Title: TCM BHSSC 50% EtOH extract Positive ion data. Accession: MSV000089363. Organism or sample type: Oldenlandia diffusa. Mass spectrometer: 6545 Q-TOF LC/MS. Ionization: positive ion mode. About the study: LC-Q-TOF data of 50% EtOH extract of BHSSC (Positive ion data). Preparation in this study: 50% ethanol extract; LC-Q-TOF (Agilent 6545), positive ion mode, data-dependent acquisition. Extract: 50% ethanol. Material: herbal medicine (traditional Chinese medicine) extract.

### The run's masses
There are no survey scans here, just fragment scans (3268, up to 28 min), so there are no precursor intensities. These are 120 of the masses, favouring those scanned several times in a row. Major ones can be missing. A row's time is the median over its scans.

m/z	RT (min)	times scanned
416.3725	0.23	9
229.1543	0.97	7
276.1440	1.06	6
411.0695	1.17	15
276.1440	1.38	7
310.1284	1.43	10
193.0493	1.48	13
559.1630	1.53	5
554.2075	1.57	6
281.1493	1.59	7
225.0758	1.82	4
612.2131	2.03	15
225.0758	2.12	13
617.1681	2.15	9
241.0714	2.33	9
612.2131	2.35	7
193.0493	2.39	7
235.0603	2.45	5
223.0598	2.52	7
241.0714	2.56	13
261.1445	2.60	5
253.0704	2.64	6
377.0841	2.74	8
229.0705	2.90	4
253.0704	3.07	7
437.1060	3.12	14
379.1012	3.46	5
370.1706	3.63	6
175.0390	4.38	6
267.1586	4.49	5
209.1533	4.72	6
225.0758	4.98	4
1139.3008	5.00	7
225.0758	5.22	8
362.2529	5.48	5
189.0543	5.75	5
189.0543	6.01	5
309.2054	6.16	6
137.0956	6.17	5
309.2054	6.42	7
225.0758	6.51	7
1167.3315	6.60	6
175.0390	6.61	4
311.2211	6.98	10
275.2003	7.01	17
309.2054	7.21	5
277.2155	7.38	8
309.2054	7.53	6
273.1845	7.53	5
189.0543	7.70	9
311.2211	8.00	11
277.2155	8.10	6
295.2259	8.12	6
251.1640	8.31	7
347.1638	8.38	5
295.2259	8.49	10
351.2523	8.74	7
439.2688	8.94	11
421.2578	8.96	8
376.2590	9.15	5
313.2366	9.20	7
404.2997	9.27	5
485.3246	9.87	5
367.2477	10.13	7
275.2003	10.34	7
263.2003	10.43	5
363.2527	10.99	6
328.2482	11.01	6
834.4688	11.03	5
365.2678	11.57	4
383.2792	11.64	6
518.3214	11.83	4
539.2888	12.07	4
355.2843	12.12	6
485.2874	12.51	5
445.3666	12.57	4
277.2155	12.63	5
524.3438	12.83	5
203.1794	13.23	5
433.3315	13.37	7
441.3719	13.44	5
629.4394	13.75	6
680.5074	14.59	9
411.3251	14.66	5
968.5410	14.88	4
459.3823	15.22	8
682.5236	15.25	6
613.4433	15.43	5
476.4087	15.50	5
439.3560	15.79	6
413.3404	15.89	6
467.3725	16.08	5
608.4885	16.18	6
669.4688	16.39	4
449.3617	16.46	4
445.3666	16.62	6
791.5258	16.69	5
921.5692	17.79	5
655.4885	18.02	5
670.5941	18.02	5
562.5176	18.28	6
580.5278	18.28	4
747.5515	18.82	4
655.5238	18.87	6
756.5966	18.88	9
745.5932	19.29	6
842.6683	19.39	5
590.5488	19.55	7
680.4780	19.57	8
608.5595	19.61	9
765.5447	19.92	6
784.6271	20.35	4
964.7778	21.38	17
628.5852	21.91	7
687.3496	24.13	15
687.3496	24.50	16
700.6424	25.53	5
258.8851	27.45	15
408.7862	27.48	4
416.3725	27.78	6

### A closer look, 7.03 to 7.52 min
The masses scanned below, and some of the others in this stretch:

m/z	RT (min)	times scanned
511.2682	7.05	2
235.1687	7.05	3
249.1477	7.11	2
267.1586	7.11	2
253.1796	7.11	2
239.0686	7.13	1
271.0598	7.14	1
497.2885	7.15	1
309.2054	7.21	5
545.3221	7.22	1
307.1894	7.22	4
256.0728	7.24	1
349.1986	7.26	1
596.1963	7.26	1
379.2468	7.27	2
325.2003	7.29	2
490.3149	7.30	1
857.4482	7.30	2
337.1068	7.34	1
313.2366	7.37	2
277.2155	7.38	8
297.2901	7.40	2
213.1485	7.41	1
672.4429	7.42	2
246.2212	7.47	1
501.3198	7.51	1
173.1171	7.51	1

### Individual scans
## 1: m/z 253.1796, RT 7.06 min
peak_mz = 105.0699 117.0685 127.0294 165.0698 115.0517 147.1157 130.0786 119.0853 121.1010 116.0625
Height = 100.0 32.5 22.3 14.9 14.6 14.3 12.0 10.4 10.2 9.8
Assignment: Ion formula probably C15H25O3+. Estimated probability 0.80.
Fragment ions:
m/z 105.0699 C8H9+
m/z 117.0685 C9H9+
m/z 119.0853 C9H11+
m/z 147.1157 C11H15+

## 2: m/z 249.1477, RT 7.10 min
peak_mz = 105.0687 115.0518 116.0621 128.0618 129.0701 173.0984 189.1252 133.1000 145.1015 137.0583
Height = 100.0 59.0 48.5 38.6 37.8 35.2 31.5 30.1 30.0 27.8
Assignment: The ion is C15H21O3+.

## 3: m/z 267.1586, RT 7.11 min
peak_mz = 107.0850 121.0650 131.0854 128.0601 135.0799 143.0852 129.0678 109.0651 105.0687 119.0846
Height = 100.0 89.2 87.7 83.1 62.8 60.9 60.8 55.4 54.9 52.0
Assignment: The ion is C15H23O4+. Estimated probability 1.00.
Fragment ions:
m/z 105.0687 C8H9+
m/z 107.0850 C8H11+
m/z 109.0651 C7H9O+
m/z 119.0846 C9H11+
m/z 121.0650 C8H9O+
m/z 131.0854 C10H11+
m/z 135.0799 C9H11O+
m/z 143.0852 C11H11+

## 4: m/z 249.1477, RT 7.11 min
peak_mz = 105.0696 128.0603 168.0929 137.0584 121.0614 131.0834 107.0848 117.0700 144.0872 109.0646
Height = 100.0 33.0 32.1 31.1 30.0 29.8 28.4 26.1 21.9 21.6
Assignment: The ion is C15H21O3+. Estimated probability 1.00.
Fragment ions:
m/z 105.0696 C8H9+
m/z 107.0848 C8H11+
m/z 109.0646 C7H9O+
m/z 117.0700 C9H9+
m/z 137.0584 C8H9O2+
m/z 168.0929 C13H12+•

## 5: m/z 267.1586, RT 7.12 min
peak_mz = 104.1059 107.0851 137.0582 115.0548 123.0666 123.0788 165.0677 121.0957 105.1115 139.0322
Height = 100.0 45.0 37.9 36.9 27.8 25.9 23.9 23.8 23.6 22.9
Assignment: The ion is C15H23O4+. Some main peaks are unassigned, so the spectrum may be mixed.

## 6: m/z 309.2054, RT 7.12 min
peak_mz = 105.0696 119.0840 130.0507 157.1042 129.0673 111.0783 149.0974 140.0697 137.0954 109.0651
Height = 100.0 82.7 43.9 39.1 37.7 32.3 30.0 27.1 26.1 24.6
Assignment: The ion is C18H29O4+. Some main peaks are unassigned, so the spectrum may be mixed.

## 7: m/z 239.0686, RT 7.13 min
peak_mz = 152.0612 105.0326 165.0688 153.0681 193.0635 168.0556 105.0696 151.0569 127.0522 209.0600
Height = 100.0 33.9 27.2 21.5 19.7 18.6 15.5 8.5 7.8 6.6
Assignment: Ranked ion formulas (unconfirmed): C9H12N4O2P+, score 0.18. Neutral losses: CH2O2 to 193.0635, C2H2O3 to 165.0688, C3H2O3 to 153.0681. Small ions: 105.0696 C8H9+.

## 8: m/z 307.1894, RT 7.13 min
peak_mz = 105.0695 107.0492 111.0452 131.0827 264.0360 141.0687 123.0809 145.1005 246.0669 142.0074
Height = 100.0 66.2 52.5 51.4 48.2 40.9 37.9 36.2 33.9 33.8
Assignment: The ion is C18H27O4+.

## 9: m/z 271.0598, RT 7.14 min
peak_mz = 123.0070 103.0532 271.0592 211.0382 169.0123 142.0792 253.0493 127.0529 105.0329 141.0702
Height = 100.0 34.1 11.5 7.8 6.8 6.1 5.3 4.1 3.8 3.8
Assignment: The ion is C15H11O5+. Estimated probability 1.00. Likely class: Flavonoids.
Fragment ions:
m/z 103.0532 C8H7+
m/z 127.0529 C10H7+
m/z 169.0123 C7H5O5+
m/z 211.0382 C13H7O3+
m/z 253.0493 C15H9O4+
m/z 271.0592 C15H11O5+ precursor

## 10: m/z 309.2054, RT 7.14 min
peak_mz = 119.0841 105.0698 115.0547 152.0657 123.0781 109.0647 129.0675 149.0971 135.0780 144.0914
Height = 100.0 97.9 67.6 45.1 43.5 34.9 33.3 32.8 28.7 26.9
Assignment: Ion formula probably C18H29O4+. Some main peaks are unassigned, so the spectrum may be mixed.

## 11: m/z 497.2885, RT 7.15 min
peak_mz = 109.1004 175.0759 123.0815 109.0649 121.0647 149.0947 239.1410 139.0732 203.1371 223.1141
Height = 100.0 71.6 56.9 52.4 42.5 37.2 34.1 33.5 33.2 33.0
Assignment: Ion formula probably C30H41O6+. This ion alone may not settle the call. Some main peaks are unassigned, so the spectrum may be mixed.

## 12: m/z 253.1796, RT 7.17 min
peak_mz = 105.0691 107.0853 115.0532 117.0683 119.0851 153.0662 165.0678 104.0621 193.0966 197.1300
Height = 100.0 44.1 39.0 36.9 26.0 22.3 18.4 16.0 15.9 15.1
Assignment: The ion is C15H25O3+. Estimated probability 0.91.
Fragment ions:
m/z 104.0621 C8H8+•
m/z 105.0691 C8H9+
m/z 107.0853 C8H11+
m/z 115.0532 C9H7+
m/z 117.0683 C9H9+
m/z 119.0851 C9H11+

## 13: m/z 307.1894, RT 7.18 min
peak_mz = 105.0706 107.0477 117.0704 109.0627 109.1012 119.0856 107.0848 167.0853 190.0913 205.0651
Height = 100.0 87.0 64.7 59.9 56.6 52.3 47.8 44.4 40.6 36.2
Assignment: Ion formula probably C18H27O4+.

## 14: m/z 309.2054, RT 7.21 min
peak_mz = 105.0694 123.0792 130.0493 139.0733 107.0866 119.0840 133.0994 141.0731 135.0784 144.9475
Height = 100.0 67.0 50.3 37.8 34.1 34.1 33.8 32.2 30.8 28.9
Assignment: Ion C18H29O4+, likely [M+H]+ of C18H28O4; structure open.

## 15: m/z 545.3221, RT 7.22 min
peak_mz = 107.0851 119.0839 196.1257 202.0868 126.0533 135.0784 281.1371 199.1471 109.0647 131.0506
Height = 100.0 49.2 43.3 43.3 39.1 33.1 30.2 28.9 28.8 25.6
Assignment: Small ions: 109.0647 C7H9O+, 107.0851 C8H11+.

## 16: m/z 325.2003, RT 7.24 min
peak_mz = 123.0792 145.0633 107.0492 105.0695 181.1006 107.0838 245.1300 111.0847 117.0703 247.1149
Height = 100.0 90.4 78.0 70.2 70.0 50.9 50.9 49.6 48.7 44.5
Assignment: The ion is C18H29O5+.

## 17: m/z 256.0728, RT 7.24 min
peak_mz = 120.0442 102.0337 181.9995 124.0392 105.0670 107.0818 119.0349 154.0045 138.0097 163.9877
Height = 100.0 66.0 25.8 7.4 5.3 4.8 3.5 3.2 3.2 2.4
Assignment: Ranked ion formulas (unconfirmed): C11H15NO4P+, score 0.63; C12H15ClNO3+, score 0.34. Top candidate: [M+H]+ of C11H14NO4P. Assuming C11H15NO4P+: fragment formulas: 181.9995 C7H5NO3P+, 120.0442 C7H6NO+, 102.0337 C7H4N+.

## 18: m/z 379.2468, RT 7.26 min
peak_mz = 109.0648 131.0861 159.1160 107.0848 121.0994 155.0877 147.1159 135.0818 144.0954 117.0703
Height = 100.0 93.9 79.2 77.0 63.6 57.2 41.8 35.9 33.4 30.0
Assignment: The ion is C22H35O5+.

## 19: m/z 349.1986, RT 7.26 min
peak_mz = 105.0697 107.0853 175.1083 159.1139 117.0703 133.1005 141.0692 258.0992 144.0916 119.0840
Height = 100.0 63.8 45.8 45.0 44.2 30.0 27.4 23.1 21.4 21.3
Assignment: Small ions: 141.0692 C11H9+, 107.0853 C8H11+, 105.0697 C8H9+.

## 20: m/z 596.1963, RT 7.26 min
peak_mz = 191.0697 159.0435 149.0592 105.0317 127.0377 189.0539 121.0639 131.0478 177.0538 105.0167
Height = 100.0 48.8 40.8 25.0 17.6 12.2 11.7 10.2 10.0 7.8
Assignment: Ion C27H34NO14+, likely [M+NH4]+ of C27H30O14; structure open. Estimated probability 0.83.
Fragment ions:
m/z 105.0167 C3H5O4+
m/z 121.0639 C8H9O+
m/z 127.0377 C6H7O3+
m/z 131.0478 C9H7O+
m/z 149.0592 C9H9O2+
m/z 159.0435 C10H7O2+
m/z 177.0538 C10H9O3+
m/z 189.0539 C11H9O3+
m/z 191.0697 C11H11O3+
Possible structures for C27H30O14 [M+NH4]+ (probability):
COC(=O)C1=COC(OC2OC(COC(=O)CC(=O)O)C(O)C(O)C2O)C2C(COC(=O)c3ccccc3)=CCC12 (in silico) 0.11
not listed 0.89

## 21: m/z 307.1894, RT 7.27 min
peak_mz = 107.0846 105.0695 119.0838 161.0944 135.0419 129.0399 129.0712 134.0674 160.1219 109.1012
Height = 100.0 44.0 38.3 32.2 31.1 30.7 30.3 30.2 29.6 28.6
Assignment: Ion formula probably C18H27O4+. Some main peaks are unassigned, so the spectrum may be mixed.

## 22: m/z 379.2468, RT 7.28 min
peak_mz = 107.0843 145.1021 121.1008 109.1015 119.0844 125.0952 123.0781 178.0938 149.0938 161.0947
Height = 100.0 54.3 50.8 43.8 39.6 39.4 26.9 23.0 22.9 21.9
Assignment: Ion C22H35O5+, likely [M+H]+ of C22H34O5; structure open. Estimated probability 0.74.
Fragment ions:
m/z 107.0843 C8H11+
m/z 109.1015 C8H13+
m/z 119.0844 C9H11+
m/z 125.0952 C8H13O+
m/z 161.0947 C11H13O+

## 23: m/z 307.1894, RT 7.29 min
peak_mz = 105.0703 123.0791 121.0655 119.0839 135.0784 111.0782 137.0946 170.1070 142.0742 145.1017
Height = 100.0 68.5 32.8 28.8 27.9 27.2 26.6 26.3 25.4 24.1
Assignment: Ion formula probably C18H27O4+.

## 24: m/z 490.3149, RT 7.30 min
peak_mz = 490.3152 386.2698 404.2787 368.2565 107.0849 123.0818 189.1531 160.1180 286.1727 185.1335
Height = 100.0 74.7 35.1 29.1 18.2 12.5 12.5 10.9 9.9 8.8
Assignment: Small ions: 107.0849 C8H11+.

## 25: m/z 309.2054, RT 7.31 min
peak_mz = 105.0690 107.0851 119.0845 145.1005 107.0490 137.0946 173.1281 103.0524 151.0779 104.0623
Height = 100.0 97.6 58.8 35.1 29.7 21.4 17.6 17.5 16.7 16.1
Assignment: The ion is C18H29O4+. Estimated probability 0.98.
Fragment ions:
m/z 104.0623 C8H8+•
m/z 105.0690 C8H9+
m/z 107.0490 C7H7O+
m/z 107.0851 C8H11+
m/z 119.0845 C9H11+
m/z 137.0946 C9H13O+
m/z 145.1005 C11H13+

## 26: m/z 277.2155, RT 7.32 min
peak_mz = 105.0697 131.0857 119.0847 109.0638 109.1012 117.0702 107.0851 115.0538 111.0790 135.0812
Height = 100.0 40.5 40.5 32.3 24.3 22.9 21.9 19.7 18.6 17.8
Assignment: The ion is C18H29O2+. Estimated probability 0.98.
Fragment ions:
m/z 105.0697 C8H9+
m/z 107.0851 C8H11+
m/z 109.0638 C7H9O+
m/z 109.1012 C8H13+
m/z 111.0790 C7H11O+
m/z 115.0538 C9H7+
m/z 117.0702 C9H9+
m/z 119.0847 C9H11+
m/z 131.0857 C10H11+

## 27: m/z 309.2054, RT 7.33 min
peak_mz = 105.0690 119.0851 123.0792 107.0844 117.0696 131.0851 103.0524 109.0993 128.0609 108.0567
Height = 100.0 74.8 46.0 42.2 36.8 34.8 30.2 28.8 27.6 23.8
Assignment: The ion is C18H29O4+. Estimated probability 1.00.
Fragment ions:
m/z 105.0690 C8H9+
m/z 107.0844 C8H11+
m/z 108.0567 C7H8O+•
m/z 117.0696 C9H9+
m/z 119.0851 C9H11+
m/z 123.0792 C8H11O+
m/z 128.0609 C10H8+•
m/z 131.0851 C10H11+

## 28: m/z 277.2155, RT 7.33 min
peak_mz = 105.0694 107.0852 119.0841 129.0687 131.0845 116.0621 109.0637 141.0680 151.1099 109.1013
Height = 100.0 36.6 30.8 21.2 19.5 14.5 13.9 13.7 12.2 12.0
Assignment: The ion is C18H29O2+. Estimated probability 1.00. Likely class: Prenol lipids.
Fragment ions:
m/z 105.0694 C8H9+
m/z 107.0852 C8H11+
m/z 109.0637 C7H9O+
m/z 109.1013 C8H13+
m/z 116.0621 C9H8+•
m/z 119.0841 C9H11+
m/z 129.0687 C10H9+
m/z 131.0845 C10H11+

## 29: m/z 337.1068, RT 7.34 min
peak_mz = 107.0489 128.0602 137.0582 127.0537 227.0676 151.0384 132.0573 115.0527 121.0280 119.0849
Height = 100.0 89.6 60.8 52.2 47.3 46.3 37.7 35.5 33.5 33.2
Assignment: Ion formula probably C20H17O5+. Estimated probability 0.57.
Fragment ions:
m/z 107.0489 C7H7O+
m/z 115.0527 C9H7+
m/z 119.0849 C9H11+
m/z 121.0280 C7H5O2+
m/z 127.0537 C10H7+
m/z 132.0573 C9H8O+•
m/z 137.0582 C8H9O2+
m/z 151.0384 C8H7O3+

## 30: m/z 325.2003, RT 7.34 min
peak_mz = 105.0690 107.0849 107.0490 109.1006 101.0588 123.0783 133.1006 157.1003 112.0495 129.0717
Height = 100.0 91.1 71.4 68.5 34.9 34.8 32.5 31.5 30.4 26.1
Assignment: Ion formula probably C18H29O5+. Estimated probability 0.87.
Fragment ions:
m/z 101.0588 C5H9O2+
m/z 105.0690 C8H9+
m/z 107.0490 C7H7O+
m/z 107.0849 C8H11+
m/z 109.1006 C8H13+
m/z 157.1003 C12H13+

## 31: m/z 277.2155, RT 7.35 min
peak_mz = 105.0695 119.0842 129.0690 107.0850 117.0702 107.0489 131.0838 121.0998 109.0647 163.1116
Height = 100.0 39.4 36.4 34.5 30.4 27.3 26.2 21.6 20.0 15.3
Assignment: The ion is C18H29O2+. Estimated probability 1.00. Likely class: Prenol lipids.
Fragment ions:
m/z 105.0695 C8H9+
m/z 107.0489 C7H7O+
m/z 107.0850 C8H11+
m/z 109.0647 C7H9O+
m/z 117.0702 C9H9+
m/z 119.0842 C9H11+
m/z 129.0690 C10H9+
m/z 163.1116 C11H15O+

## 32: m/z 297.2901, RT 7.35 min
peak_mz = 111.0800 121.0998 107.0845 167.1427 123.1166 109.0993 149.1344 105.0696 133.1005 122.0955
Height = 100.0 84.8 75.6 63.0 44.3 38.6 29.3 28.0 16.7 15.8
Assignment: Small ions: 167.1427 C11H19O+, 123.1166 C9H15+, 111.0800 C7H11O+.

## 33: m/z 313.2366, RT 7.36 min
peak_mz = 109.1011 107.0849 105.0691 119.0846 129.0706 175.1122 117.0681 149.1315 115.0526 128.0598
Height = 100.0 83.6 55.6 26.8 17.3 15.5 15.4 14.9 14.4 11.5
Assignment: Ion C18H33O4+, likely [M+H]+ of C18H32O4; structure open. Estimated probability 0.93.
Fragment ions:
m/z 105.0691 C8H9+
m/z 107.0849 C8H11+
m/z 109.1011 C8H13+
m/z 119.0846 C9H11+
m/z 149.1315 C11H17+

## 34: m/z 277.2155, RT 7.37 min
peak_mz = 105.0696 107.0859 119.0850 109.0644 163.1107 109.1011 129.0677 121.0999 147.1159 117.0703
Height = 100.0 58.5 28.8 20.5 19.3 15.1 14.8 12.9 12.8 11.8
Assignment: Elutes with scan 33, and the two masses fit one molecule, C18H32O4, as [M+H]+ there and [M+H-2H2O]+ here. So this ion is probably C18H29O2+.
Fragment ions:
m/z 105.0696 C8H9+
m/z 107.0859 C8H11+
m/z 109.0644 C7H9O+
m/z 109.1011 C8H13+
m/z 119.0850 C9H11+
m/z 147.1159 C11H15+
m/z 163.1107 C11H15O+

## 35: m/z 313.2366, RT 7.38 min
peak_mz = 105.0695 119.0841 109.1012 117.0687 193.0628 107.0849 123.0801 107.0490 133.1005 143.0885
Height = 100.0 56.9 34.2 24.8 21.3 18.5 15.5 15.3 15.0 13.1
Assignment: Ion C18H33O4+, likely [M+H]+ of C18H32O4; structure open. Estimated probability 0.77.
Fragment ions:
m/z 105.0695 C8H9+
m/z 107.0490 C7H7O+
m/z 107.0849 C8H11+
m/z 109.1012 C8H13+
m/z 117.0687 C9H9+
m/z 119.0841 C9H11+
m/z 123.0801 C8H11O+

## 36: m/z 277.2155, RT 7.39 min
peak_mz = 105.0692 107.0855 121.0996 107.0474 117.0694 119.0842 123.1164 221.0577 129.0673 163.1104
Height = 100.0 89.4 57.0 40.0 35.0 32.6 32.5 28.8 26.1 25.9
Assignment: Comes out with scan 33, and together they fit one molecule, C18H32O4, as [M+H]+ there and [M+H-2H2O]+ here. The ion is then C18H29O2+.
Fragment ions:
m/z 105.0692 C8H9+
m/z 107.0855 C8H11+
m/z 117.0694 C9H9+
m/z 119.0842 C9H11+
m/z 123.1164 C9H15+
m/z 163.1104 C11H15O+

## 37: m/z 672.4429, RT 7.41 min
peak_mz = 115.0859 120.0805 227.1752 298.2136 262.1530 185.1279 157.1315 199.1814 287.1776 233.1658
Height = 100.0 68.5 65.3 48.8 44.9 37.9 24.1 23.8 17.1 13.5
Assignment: Ion formula probably C35H58N7O6+. Estimated probability 0.80.
Fragment ions:
m/z 115.0859 C5H11N2O+
m/z 120.0805 C8H10N+
m/z 185.1279 C9H17N2O2+
m/z 227.1752 C12H23N2O2+
m/z 262.1530 C14H20N3O2+
m/z 287.1776 C22H23+
m/z 298.2136 C18H26N4+•

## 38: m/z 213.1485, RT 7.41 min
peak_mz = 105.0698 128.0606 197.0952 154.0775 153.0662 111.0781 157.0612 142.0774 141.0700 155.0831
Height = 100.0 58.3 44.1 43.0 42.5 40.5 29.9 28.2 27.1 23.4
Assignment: No confident match or formula.

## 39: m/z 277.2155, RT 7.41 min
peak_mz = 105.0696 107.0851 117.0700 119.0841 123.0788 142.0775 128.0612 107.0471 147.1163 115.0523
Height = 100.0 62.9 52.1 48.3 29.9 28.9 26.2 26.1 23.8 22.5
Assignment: Elutes with scan 33, and the two masses fit one molecule, C18H32O4, as [M+H]+ there and [M+H-2H2O]+ here. That would make the ion C18H29O2+.
Fragment ions:
m/z 105.0696 C8H9+
m/z 107.0851 C8H11+
m/z 117.0700 C9H9+
m/z 119.0841 C9H11+
m/z 128.0612 C10H8+•
m/z 142.0775 C11H10+•
m/z 147.1163 C11H15+
Possible structures for C18H28O2 [M+H]+ (probability):
19-Nor-5-androstenediol, CC12CCC3C4CCC(O)CC4=CCC3C1CCC2O 0.23
19 norandrosterone, CC12CCC3C4CCC(O)CC4CCC3C1CCC2=O 0.09
CC12CCC3C4=C(CCC3C1CCC2O)CC(O)CC4 0.08
C=C1C(O)CCC2C1CCC1CC(C)(C3CO3)CCC12 0.03
not listed 0.57

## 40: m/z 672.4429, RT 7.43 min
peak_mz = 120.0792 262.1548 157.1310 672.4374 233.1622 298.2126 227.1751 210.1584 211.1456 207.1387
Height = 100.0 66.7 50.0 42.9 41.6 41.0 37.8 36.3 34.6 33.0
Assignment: Ion formula probably C35H58N7O6+. Estimated probability 0.59.
Fragment ions:
m/z 120.0792 C8H10N+
m/z 210.1584 C11H20N3O+
m/z 227.1751 C12H23N2O2+
m/z 233.1622 C12H19N5+•
m/z 262.1548 C16H22O3+•
m/z 672.4374 C35H58N7O6+ precursor

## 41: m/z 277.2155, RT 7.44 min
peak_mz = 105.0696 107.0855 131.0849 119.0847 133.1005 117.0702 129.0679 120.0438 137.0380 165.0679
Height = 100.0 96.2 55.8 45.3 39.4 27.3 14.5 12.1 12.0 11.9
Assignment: Elutes with scan 33, and the two masses fit one molecule, C18H32O4, as [M+H]+ there and [M+H-2H2O]+ here. That would make the ion C18H29O2+.
Fragment ions:
m/z 105.0696 C8H9+
m/z 107.0855 C8H11+
m/z 117.0702 C9H9+
m/z 119.0847 C9H11+
m/z 131.0849 C10H11+

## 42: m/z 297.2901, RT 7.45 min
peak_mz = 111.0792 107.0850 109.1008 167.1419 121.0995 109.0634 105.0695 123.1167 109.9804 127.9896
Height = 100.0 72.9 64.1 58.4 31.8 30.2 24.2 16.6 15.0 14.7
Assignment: Small ions: 167.1419 C11H19O+, 123.1167 C9H15+, 109.1008 C8H13+.

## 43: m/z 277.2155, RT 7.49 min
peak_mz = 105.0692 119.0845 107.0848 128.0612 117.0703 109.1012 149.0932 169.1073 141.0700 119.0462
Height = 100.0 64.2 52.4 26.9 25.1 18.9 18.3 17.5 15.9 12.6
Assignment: Appears at about the same time as scan 33, and together they fit one molecule, C18H32O4, as [M+H]+ there and [M+H-2H2O]+ here. That would make the ion C18H29O2+.
Fragment ions:
m/z 105.0692 C8H9+
m/z 107.0848 C8H11+
m/z 109.1012 C8H13+
m/z 119.0845 C9H11+
m/z 128.0612 C10H8+•
m/z 141.0700 C11H9+

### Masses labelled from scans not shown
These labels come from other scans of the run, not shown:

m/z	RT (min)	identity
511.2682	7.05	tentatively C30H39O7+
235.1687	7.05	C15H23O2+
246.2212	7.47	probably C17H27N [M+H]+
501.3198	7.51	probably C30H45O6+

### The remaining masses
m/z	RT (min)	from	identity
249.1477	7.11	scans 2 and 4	probably C15H21O3+
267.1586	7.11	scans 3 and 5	C15H23O4+
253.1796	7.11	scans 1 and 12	tentatively C15H25O3+
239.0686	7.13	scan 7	unassigned
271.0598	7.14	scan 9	C15H11O5+
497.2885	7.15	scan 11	tentatively C30H41O6+ (the spectrum may be mixed)
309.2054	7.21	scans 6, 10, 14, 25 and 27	probably C18H28O4 [M+H]+
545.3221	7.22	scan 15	unassigned
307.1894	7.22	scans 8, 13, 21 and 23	probably C18H27O4+
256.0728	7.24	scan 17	unassigned
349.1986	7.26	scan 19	unassigned
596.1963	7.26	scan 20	probably C27H30O14 [M+NH4]+
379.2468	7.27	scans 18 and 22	probably C22H34O5 [M+H]+
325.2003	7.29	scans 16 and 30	probably C18H29O5+
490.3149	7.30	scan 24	unassigned
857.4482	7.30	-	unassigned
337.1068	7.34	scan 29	tentatively C20H17O5+
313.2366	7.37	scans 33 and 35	probably C18H32O4 [M+H]+
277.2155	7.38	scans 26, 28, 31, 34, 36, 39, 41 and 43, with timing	probably [M+H-2H2O]+ of the molecule that gives 313.2366 (C18H32O4)
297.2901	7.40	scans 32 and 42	unassigned
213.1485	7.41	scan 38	unassigned
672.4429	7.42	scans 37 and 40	tentatively C35H58N7O6+
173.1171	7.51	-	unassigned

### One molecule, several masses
- At 7.37 min, 2 masses probably come from one molecule, C18H32O4: 313.2366 [M+H]+ and 277.2155 [M+H-2H2O]+.